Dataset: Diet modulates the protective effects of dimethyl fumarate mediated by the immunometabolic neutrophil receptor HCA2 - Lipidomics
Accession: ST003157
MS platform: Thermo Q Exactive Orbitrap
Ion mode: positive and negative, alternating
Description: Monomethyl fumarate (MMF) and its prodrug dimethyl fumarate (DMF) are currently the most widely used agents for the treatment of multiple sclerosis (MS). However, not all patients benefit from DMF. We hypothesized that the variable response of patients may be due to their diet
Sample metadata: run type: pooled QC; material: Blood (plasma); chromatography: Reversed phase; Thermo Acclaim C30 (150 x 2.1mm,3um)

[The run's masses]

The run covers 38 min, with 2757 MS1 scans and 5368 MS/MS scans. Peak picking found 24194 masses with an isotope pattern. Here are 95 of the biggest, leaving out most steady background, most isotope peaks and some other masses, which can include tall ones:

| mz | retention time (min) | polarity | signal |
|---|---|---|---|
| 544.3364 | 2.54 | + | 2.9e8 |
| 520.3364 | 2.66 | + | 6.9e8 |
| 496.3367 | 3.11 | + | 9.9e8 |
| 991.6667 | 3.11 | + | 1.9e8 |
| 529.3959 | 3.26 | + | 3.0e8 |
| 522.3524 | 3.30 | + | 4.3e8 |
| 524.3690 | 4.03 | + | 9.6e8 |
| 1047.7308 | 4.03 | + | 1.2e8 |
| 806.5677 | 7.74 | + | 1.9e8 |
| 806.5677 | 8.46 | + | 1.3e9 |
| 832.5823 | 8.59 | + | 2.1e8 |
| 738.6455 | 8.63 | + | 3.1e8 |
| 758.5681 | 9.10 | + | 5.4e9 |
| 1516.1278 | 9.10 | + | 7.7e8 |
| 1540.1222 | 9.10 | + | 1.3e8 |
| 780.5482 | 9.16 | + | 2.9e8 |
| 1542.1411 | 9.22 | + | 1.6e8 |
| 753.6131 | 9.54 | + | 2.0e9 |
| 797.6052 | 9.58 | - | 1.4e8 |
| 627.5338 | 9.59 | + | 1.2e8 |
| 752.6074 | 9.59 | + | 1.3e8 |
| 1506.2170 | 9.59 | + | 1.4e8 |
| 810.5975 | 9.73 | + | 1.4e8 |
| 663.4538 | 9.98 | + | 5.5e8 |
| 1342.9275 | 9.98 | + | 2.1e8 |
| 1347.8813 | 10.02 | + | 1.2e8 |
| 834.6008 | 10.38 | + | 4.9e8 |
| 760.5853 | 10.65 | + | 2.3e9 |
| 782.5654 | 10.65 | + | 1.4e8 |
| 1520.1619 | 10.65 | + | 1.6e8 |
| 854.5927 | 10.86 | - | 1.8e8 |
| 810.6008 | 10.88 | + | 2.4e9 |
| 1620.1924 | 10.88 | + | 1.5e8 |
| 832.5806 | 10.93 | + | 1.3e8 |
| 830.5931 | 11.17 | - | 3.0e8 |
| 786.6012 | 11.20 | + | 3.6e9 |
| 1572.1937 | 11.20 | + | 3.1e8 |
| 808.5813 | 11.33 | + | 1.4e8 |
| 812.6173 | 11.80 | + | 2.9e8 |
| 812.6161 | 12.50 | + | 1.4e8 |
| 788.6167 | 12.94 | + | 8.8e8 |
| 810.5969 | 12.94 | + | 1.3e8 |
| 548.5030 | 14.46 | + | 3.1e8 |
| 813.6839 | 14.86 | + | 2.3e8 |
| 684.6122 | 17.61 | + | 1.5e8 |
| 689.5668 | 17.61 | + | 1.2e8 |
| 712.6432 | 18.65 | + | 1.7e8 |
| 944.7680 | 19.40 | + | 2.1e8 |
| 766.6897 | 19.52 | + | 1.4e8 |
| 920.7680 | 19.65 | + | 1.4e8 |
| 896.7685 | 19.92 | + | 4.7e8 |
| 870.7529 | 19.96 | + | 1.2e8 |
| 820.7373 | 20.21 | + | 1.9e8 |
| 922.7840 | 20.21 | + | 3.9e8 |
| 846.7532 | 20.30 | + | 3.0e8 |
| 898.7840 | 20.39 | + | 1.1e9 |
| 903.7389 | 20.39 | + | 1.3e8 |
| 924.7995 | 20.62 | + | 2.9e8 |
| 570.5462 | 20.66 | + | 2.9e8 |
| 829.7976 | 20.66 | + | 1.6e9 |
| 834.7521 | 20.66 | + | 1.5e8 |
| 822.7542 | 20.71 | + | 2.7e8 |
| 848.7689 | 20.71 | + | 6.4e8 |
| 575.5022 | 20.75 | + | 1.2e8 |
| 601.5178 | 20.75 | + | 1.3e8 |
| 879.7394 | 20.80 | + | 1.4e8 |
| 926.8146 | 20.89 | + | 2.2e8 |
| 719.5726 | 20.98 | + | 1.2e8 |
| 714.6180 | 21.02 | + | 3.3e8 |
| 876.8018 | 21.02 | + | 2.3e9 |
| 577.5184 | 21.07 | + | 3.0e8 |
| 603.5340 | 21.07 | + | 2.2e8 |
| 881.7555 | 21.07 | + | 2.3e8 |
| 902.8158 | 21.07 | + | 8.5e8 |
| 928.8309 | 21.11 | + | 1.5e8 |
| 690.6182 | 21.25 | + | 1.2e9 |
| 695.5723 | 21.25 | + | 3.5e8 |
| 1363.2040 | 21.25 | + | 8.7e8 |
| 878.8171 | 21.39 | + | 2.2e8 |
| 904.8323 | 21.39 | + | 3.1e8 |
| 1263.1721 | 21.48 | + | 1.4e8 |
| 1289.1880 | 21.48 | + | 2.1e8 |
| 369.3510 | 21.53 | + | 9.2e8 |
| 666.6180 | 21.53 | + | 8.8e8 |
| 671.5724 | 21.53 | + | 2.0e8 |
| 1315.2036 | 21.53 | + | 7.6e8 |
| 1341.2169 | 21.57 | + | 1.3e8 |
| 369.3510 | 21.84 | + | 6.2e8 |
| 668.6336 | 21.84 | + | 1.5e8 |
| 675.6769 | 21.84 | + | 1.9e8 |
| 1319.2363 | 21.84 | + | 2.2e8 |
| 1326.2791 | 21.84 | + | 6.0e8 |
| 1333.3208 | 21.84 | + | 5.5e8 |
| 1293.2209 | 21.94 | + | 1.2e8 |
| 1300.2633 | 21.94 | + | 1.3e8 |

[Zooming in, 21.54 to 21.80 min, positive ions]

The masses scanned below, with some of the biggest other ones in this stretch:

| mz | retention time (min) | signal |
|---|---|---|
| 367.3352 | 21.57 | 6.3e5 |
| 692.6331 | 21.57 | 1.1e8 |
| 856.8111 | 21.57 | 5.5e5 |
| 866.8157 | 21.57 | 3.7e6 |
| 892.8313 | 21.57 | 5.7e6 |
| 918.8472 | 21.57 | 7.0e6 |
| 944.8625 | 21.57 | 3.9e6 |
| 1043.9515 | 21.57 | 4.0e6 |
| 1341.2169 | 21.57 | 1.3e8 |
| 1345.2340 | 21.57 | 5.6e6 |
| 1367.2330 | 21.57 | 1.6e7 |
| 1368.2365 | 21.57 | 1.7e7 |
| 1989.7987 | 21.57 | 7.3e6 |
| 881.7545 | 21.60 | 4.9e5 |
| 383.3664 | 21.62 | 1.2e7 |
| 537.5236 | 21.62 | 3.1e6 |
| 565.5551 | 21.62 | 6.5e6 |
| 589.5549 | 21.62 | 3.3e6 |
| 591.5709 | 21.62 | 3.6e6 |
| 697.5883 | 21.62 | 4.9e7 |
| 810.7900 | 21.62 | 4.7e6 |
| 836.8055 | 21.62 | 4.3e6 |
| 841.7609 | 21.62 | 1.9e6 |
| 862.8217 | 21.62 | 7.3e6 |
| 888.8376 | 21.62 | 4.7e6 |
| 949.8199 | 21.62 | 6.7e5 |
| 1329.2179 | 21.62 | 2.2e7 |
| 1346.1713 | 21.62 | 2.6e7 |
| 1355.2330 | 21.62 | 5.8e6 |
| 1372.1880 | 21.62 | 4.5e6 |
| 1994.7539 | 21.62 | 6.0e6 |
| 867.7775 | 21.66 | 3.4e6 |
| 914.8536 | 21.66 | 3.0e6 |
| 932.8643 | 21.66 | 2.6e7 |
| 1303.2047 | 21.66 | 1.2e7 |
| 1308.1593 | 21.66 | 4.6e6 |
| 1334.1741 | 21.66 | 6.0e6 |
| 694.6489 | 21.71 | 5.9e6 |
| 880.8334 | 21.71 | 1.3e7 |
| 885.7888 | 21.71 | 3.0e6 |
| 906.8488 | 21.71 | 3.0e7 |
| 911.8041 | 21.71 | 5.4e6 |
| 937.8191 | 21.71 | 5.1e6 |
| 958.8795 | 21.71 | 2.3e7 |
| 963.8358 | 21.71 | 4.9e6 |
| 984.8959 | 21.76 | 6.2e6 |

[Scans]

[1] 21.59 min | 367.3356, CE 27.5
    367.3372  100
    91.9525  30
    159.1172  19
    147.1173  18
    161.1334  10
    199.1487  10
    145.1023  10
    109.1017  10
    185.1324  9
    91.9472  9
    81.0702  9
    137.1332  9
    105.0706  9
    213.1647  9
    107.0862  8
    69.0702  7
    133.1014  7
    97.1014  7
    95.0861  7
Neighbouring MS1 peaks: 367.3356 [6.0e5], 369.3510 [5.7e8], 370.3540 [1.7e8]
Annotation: Composition C27H43+; not identified further. Likely class: Steroids and steroid derivatives.
Peak assignments: m/z 367.3372 precursor | m/z 213.1647 C16H21+ loss of C11H22 | m/z 199.1487 C15H19+ loss of C12H24 | m/z 185.1324 C14H17+ loss of C13H26 | m/z 161.1334 C12H17+ | m/z 159.1172 C12H15+ | m/z 147.1173 C11H15+ | m/z 145.1023 C11H13+ | m/z 137.1332 C10H17+ | m/z 133.1014 C10H13+ | m/z 109.1017 C8H13+ | m/z 107.0862 C8H11+ | m/z 105.0706 C8H9+ | m/z 97.1014 C7H13+ | m/z 95.0861 C7H11+ | m/z 81.0702 C6H9+ | m/z 69.0702 C5H9+

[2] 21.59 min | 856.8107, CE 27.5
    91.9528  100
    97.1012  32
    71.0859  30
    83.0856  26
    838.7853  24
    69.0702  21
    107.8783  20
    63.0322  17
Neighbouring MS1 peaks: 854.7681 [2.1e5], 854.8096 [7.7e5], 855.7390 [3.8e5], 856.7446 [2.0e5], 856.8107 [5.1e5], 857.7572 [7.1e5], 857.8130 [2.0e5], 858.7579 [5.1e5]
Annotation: No confident formula. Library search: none.

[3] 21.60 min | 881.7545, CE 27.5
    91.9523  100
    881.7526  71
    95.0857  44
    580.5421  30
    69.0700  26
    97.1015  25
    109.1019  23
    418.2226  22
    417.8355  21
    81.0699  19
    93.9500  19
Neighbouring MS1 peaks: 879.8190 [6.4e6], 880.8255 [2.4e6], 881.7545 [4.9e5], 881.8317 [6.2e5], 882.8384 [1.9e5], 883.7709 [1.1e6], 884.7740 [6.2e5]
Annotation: Composition C55H102NaO6+; not identified further. Likely class: Glycerolipids. Another ion of the same compound would help confirm this. The spectrum may be mixed.
Peak assignments: m/z 881.7526 precursor | m/z 109.1019 C8H13+ | m/z 97.1015 C7H13+ | m/z 95.0857 C7H11+ | m/z 81.0699 C6H9+ | m/z 69.0700 C5H9+

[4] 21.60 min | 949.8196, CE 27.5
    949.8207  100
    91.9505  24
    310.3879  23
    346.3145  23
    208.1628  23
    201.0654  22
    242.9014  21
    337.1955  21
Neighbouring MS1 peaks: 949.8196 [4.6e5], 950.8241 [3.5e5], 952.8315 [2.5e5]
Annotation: Composition C60H110NaO6+; not identified further. Another ion of the same compound would help confirm this. Much of the strong signal is not assigned to this ion.

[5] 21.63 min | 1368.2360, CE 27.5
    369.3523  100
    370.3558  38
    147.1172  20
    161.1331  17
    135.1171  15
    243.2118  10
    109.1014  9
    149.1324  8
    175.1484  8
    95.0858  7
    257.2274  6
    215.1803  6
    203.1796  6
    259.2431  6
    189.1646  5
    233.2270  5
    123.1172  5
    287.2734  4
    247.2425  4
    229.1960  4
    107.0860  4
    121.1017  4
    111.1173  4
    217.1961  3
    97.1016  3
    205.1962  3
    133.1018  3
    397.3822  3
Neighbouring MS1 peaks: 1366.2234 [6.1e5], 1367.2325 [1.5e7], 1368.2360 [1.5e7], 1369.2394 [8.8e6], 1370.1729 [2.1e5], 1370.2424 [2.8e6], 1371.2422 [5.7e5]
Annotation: No confident formula. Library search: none.

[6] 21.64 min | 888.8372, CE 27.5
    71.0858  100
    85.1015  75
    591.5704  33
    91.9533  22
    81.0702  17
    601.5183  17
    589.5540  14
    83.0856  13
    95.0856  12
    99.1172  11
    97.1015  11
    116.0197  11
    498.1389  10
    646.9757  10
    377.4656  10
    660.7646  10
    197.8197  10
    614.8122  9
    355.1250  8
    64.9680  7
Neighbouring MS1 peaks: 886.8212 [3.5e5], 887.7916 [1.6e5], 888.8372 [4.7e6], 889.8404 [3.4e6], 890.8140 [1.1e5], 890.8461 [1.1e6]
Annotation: Best ion formula, uncertain: C57H110NO5+.
Peak assignments: m/z 591.5704 C39H75O3+ | m/z 589.5540 C39H73O3+ | m/z 99.1172 C7H15+ | m/z 97.1015 C7H13+ | m/z 95.0856 C7H11+ | m/z 85.1015 C6H13+ | m/z 83.0856 C6H11+ | m/z 81.0702 C6H9+ | m/z 71.0858 C5H11+

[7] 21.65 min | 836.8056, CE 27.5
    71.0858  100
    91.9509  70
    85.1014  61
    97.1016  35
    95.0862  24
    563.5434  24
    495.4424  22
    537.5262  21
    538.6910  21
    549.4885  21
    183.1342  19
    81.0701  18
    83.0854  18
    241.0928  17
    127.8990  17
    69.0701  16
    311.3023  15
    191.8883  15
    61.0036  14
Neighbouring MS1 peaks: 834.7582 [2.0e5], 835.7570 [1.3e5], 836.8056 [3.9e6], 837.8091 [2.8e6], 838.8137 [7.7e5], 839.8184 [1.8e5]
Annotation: Best ion formula, uncertain: C53H106NO5+.
Peak assignments: m/z 563.5434 C37H71O3+ | m/z 537.5262 C35H69O3+ | m/z 495.4424 C31H59O4+ | m/z 97.1016 C7H13+ | m/z 95.0862 C7H11+ | m/z 85.1014 C6H13+ | m/z 83.0854 C6H11+ | m/z 81.0701 C6H9+ | m/z 71.0858 C5H11+ | m/z 69.0701 C5H9+

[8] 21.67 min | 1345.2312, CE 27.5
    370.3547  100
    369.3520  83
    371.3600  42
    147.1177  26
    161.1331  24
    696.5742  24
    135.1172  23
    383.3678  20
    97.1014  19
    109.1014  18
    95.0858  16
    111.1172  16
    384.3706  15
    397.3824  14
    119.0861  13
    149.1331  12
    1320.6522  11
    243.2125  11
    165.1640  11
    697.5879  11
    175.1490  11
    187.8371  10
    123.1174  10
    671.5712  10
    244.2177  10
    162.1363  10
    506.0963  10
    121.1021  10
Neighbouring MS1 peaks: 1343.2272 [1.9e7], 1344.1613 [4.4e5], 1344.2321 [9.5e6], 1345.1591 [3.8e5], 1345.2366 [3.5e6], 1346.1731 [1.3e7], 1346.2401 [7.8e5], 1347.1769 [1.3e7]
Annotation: No confident formula. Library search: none.

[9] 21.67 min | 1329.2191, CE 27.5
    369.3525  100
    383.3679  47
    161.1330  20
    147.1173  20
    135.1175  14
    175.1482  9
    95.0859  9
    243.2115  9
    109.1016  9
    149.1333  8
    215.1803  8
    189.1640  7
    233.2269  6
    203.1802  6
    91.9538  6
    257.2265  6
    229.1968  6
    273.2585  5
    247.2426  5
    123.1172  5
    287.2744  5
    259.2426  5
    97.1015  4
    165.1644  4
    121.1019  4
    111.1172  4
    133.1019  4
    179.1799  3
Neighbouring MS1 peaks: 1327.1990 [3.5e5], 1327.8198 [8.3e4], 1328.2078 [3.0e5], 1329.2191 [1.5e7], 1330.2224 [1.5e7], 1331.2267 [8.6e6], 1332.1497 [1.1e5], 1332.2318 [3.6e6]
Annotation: No confident formula. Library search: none.

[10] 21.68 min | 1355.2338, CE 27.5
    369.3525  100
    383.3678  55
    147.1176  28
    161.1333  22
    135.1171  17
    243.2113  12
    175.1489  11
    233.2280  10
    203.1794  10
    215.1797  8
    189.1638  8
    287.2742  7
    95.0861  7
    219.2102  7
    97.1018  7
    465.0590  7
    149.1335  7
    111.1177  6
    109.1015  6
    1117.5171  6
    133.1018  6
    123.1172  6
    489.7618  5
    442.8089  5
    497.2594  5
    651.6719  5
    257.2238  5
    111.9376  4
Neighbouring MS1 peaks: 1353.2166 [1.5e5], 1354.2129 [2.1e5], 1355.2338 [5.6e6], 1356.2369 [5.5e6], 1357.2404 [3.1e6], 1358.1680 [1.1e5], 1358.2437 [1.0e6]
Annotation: No confident formula. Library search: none.

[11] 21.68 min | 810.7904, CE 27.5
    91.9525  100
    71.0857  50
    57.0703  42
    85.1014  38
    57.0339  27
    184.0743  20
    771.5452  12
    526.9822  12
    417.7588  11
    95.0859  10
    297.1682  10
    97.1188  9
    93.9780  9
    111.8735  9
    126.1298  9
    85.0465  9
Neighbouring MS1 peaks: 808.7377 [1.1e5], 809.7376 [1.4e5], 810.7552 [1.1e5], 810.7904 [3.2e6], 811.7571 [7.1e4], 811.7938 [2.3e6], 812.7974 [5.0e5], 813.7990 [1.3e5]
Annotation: No confident formula. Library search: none.

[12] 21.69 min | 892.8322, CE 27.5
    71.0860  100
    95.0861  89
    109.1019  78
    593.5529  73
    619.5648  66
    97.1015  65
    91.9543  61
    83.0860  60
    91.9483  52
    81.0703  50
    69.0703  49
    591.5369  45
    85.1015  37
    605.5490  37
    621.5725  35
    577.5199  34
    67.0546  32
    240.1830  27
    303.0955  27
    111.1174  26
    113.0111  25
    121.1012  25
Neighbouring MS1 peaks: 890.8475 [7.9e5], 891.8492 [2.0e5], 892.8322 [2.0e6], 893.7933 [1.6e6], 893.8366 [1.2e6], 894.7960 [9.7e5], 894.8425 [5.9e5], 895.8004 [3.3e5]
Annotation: Composition C56H110NO6+; not identified further. Likely class: Glycerolipids.
Peak assignments: m/z 619.5648 C40H75O4+ | m/z 605.5490 C39H73O4+ | m/z 593.5529 C38H73O4+ | m/z 591.5369 C38H71O4+ | m/z 577.5199 C37H69O4+ | m/z 121.1012 C9H13+ | m/z 111.1174 C8H15+ | m/z 109.1019 C8H13+ | m/z 97.1015 C7H13+ | m/z 95.0861 C7H11+ | m/z 85.1015 C6H13+ | m/z 83.0860 C6H11+ | m/z 81.0703 C6H9+ | m/z 71.0860 C5H11+ | m/z 69.0703 C5H9+ | m/z 67.0546 C5H7+

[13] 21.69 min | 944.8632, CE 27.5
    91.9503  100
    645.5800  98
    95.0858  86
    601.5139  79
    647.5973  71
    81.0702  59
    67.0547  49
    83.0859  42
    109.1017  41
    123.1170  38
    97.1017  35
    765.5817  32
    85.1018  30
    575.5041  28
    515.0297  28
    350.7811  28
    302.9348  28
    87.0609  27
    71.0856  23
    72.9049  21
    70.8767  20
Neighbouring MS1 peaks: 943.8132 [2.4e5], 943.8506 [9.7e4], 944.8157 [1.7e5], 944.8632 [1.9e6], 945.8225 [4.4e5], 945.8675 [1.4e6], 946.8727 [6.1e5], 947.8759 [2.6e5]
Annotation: Composition C60H114NO6+; not identified further. Likely class: Glycerolipids.
Peak assignments: m/z 647.5973 C42H79O4+ | m/z 645.5800 C42H77O4+ | m/z 575.5041 C37H67O4+ | m/z 123.1170 C9H15+ | m/z 109.1017 C8H13+ | m/z 97.1017 C7H13+ | m/z 95.0858 C7H11+ | m/z 85.1018 C6H13+ | m/z 83.0859 C6H11+ | m/z 81.0702 C6H9+ | m/z 71.0856 C5H11+ | m/z 67.0547 C5H7+

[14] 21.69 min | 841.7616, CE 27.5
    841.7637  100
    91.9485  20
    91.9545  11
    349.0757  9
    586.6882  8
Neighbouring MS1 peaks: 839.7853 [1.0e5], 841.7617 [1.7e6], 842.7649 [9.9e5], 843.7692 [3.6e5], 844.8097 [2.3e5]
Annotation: Best ion formula, uncertain: C53H102NaO5+. Another ion of the same compound would help confirm this.

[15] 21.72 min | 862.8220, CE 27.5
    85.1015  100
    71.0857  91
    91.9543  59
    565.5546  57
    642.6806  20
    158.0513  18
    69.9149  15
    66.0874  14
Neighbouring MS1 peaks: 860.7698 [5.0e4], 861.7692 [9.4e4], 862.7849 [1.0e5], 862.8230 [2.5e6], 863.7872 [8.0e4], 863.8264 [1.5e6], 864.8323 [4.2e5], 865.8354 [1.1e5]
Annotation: Best ion formula, uncertain: C55H108NO5+.
Peak assignments: m/z 565.5546 C37H73O3+ | m/z 85.1015 C6H13+ | m/z 71.0857 C5H11+

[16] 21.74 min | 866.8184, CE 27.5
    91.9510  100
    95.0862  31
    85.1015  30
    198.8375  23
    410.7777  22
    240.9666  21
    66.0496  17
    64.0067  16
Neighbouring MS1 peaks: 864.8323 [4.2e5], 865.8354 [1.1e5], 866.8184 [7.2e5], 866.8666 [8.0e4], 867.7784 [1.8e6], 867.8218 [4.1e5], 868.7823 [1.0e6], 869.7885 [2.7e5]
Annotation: Best ion formula, uncertain: C54H108NO6+. Much of the strong signal is not assigned to this ion.

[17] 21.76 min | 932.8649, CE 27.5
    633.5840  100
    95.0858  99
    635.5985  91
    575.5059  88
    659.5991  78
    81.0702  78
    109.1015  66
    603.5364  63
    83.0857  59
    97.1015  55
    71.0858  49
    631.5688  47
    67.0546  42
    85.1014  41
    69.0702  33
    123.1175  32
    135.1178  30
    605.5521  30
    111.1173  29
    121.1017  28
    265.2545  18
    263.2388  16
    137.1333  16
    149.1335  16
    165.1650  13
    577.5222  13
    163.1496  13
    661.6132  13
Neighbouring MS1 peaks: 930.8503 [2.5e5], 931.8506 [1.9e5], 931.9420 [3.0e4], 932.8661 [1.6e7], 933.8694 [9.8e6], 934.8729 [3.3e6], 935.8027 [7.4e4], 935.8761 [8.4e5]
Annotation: [M+NH4]+ of TG 56:2, C59H110O6 (rule-based lipid annotation). Sum composition; the individual chains are not resolved.
Peak assignments: m/z 661.6132 C43H81O4+ | m/z 659.5991 C43H79O4+ | m/z 635.5985 C41H79O4+ | m/z 633.5840 C41H77O4+ | m/z 631.5688 C41H75O4+ | m/z 605.5521 C39H73O4+ | m/z 603.5364 C39H71O4+ | m/z 577.5222 C37H69O4+ | m/z 575.5059 C37H67O4+ | m/z 265.2545 C18H33O+ | m/z 263.2388 C18H31O+ | m/z 165.1650 C12H21+ | m/z 163.1496 C12H19+ | m/z 149.1335 C11H17+ | m/z 137.1333 C10H17+ | m/z 135.1178 C10H15+ | m/z 123.1175 C9H15+ | m/z 121.1017 C9H13+ | m/z 111.1173 C8H15+ | m/z 109.1015 C8H13+ | m/z 97.1015 C7H13+ | m/z 95.0858 C7H11+ | m/z 85.1014 C6H13+ | m/z 83.0857 C6H11+ | m/z 81.0702 C6H9+ | m/z 71.0858 C5H11+ | m/z 69.0702 C5H9+ | m/z 67.0546 C5H7+

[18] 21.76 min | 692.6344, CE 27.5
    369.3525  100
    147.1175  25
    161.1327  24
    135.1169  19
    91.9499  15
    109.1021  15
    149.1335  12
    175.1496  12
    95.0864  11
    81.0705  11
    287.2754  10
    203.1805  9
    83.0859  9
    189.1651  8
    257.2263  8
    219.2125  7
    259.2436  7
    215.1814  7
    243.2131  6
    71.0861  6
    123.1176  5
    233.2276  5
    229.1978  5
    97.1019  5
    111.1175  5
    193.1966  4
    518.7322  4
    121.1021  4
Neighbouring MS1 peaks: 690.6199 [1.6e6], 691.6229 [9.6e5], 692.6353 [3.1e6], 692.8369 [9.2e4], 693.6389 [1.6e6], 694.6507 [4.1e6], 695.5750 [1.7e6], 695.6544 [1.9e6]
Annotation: CE 20:3, C47H78O2, [M+NH4]+; cholesteryl ester by its class-specific fragments. The chain is known only by its carbons and double bonds.
Peak assignments: m/z 369.3525 C27H45+ | m/z 287.2754 C21H35+ | m/z 259.2436 C19H31+ | m/z 257.2263 C19H29+ | m/z 243.2131 C18H27+ | m/z 233.2276 C17H29+ | m/z 219.2125 C16H27+ | m/z 215.1814 C16H23+ | m/z 203.1805 C15H23+ | m/z 193.1966 C14H25+ | m/z 189.1651 C14H21+ | m/z 175.1496 C13H19+ | m/z 161.1327 C12H17+ | m/z 149.1335 C11H17+ | m/z 147.1175 C11H15+ | m/z 135.1169 C10H15+ | m/z 123.1176 C9H15+ | m/z 121.1021 C9H13+ | m/z 111.1175 C8H15+ | m/z 109.1021 C8H13+ | m/z 97.1019 C7H13+ | m/z 95.0864 C7H11+ | m/z 83.0859 C6H11+ | m/z 81.0705 C6H9+ | m/z 71.0861 C5H11+

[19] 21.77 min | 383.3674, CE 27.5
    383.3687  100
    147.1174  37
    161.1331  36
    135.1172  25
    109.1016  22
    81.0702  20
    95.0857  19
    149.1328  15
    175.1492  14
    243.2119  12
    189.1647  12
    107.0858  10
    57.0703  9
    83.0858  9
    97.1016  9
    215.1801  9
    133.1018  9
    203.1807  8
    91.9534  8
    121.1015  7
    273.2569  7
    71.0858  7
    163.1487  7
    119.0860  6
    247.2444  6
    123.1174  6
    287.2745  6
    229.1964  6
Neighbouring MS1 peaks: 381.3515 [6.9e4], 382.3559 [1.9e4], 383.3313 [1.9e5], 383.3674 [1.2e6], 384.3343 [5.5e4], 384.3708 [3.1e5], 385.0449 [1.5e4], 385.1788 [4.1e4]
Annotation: Composition C28H47+; not identified further. Likely class: Steroids and steroid derivatives.
Peak assignments: m/z 383.3687 precursor | m/z 287.2745 C21H35+ loss of C7H12 | m/z 273.2569 C20H33+ loss of C8H14 | m/z 247.2444 C18H31+ loss of C10H16 | m/z 243.2119 C18H27+ loss of C10H20 | m/z 229.1964 C17H25+ loss of C11H22 | m/z 215.1801 C16H23+ loss of C12H24 | m/z 203.1807 C15H23+ loss of C13H24 | m/z 189.1647 C14H21+ loss of C14H26 | m/z 175.1492 C13H19+ | m/z 163.1487 C12H19+ | m/z 161.1331 C12H17+ | m/z 149.1328 C11H17+ | m/z 147.1174 C11H15+ | m/z 135.1172 C10H15+ | m/z 133.1018 C10H13+ | m/z 123.1174 C9H15+ | m/z 121.1015 C9H13+ | m/z 119.0860 C9H11+ | m/z 109.1016 C8H13+ | m/z 107.0858 C8H11+ | m/z 97.1016 C7H13+ | m/z 95.0857 C7H11+ | m/z 83.0858 C6H11+ | m/z 81.0702 C6H9+ | m/z 71.0858 C5H11+ | m/z 57.0703 C4H9+

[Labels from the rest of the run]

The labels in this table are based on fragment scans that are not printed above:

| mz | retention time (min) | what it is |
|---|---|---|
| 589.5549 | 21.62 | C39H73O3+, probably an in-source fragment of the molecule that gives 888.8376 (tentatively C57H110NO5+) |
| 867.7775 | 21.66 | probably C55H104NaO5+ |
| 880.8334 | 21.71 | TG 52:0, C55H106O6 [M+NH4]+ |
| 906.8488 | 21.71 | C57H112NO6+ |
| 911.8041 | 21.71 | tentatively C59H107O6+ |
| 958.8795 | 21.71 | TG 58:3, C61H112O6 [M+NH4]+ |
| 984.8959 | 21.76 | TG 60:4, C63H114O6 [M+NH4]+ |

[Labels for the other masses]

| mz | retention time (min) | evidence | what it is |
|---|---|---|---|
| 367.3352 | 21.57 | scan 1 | C27H43+ |
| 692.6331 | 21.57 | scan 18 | CE 20:3, C47H78O2 [M+NH4]+ |
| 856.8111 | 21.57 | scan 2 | unlabelled |
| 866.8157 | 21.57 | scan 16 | tentatively C54H108NO6+ (the spectrum may be mixed) |
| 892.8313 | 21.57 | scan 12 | C56H110NO6+ |
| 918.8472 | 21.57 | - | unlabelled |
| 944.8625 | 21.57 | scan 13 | C60H114NO6+ |
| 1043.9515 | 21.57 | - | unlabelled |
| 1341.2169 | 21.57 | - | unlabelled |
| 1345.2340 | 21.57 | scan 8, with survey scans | probably an isotope peak of 1341.2169 |
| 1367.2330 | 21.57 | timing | probably [2M+NH4]+ of the molecule that gives 692.6331 (CE 20:3) |
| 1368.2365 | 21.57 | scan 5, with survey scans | probably an isotope peak of 1367.2330 |
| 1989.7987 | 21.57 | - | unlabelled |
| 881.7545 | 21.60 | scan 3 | probably C55H102NaO6+ (the spectrum may be mixed) |
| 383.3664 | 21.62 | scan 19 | C28H47+ |
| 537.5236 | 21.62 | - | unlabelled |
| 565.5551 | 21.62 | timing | probably an in-source fragment of the molecule that gives 862.8217 (tentatively C55H108NO5+) |
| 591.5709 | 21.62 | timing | probably an in-source fragment of the molecule that gives 888.8376 (tentatively C57H110NO5+) |
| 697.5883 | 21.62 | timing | probably [M+Na]+ of the molecule that gives 692.6331 (CE 20:3) |
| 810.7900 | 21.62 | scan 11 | unlabelled |
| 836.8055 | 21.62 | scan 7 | tentatively C53H106NO5+ |
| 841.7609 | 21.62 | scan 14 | tentatively C53H102NaO5+ |
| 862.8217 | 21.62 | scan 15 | tentatively C55H108NO5+ |
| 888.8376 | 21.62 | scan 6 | tentatively C57H110NO5+ |
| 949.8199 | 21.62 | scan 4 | probably C60H110NaO6+ (the spectrum may be mixed) |
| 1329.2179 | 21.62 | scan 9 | unlabelled |
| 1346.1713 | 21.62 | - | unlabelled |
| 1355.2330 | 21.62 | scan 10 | unlabelled |
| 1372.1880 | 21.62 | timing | probably [2M+Na]+ of the molecule that gives 692.6331 (CE 20:3) |
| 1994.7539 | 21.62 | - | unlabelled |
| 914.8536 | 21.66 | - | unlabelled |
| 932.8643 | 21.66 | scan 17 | TG 56:2, C59H110O6 [M+NH4]+ |
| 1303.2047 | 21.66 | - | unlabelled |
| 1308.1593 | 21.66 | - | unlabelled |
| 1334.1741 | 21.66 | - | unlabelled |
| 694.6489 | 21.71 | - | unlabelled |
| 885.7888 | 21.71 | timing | probably [M+Na]+ of the molecule that gives 880.8334 (TG 52:0) |
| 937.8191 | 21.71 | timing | probably [M+Na]+ of the molecule that gives 932.8643 (TG 56:2) |
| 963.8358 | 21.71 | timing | probably [M+Na]+ of the molecule that gives 958.8795 (TG 58:3) |

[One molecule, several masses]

- At 21.57 min, 4 masses probably come from one molecule, CE 20:3 (C47H78O2): 692.6331 [M+NH4]+, 697.5883 [M+Na]+, 1372.1880 [2M+Na]+ and 1367.2330 [2M+NH4]+.
- At 21.66 min, 2 masses probably come from one molecule, TG 56:2 (C59H110O6): 932.8643 [M+NH4]+ and 937.8191 [M+Na]+.
- At 21.71 min, 2 masses probably come from one molecule, TG 58:3 (C61H112O6): 958.8795 [M+NH4]+ and 963.8358 [M+Na]+.
- At 21.71 min, 2 masses probably come from one molecule, TG 52:0 (C55H106O6): 880.8334 [M+NH4]+ and 885.7888 [M+Na]+.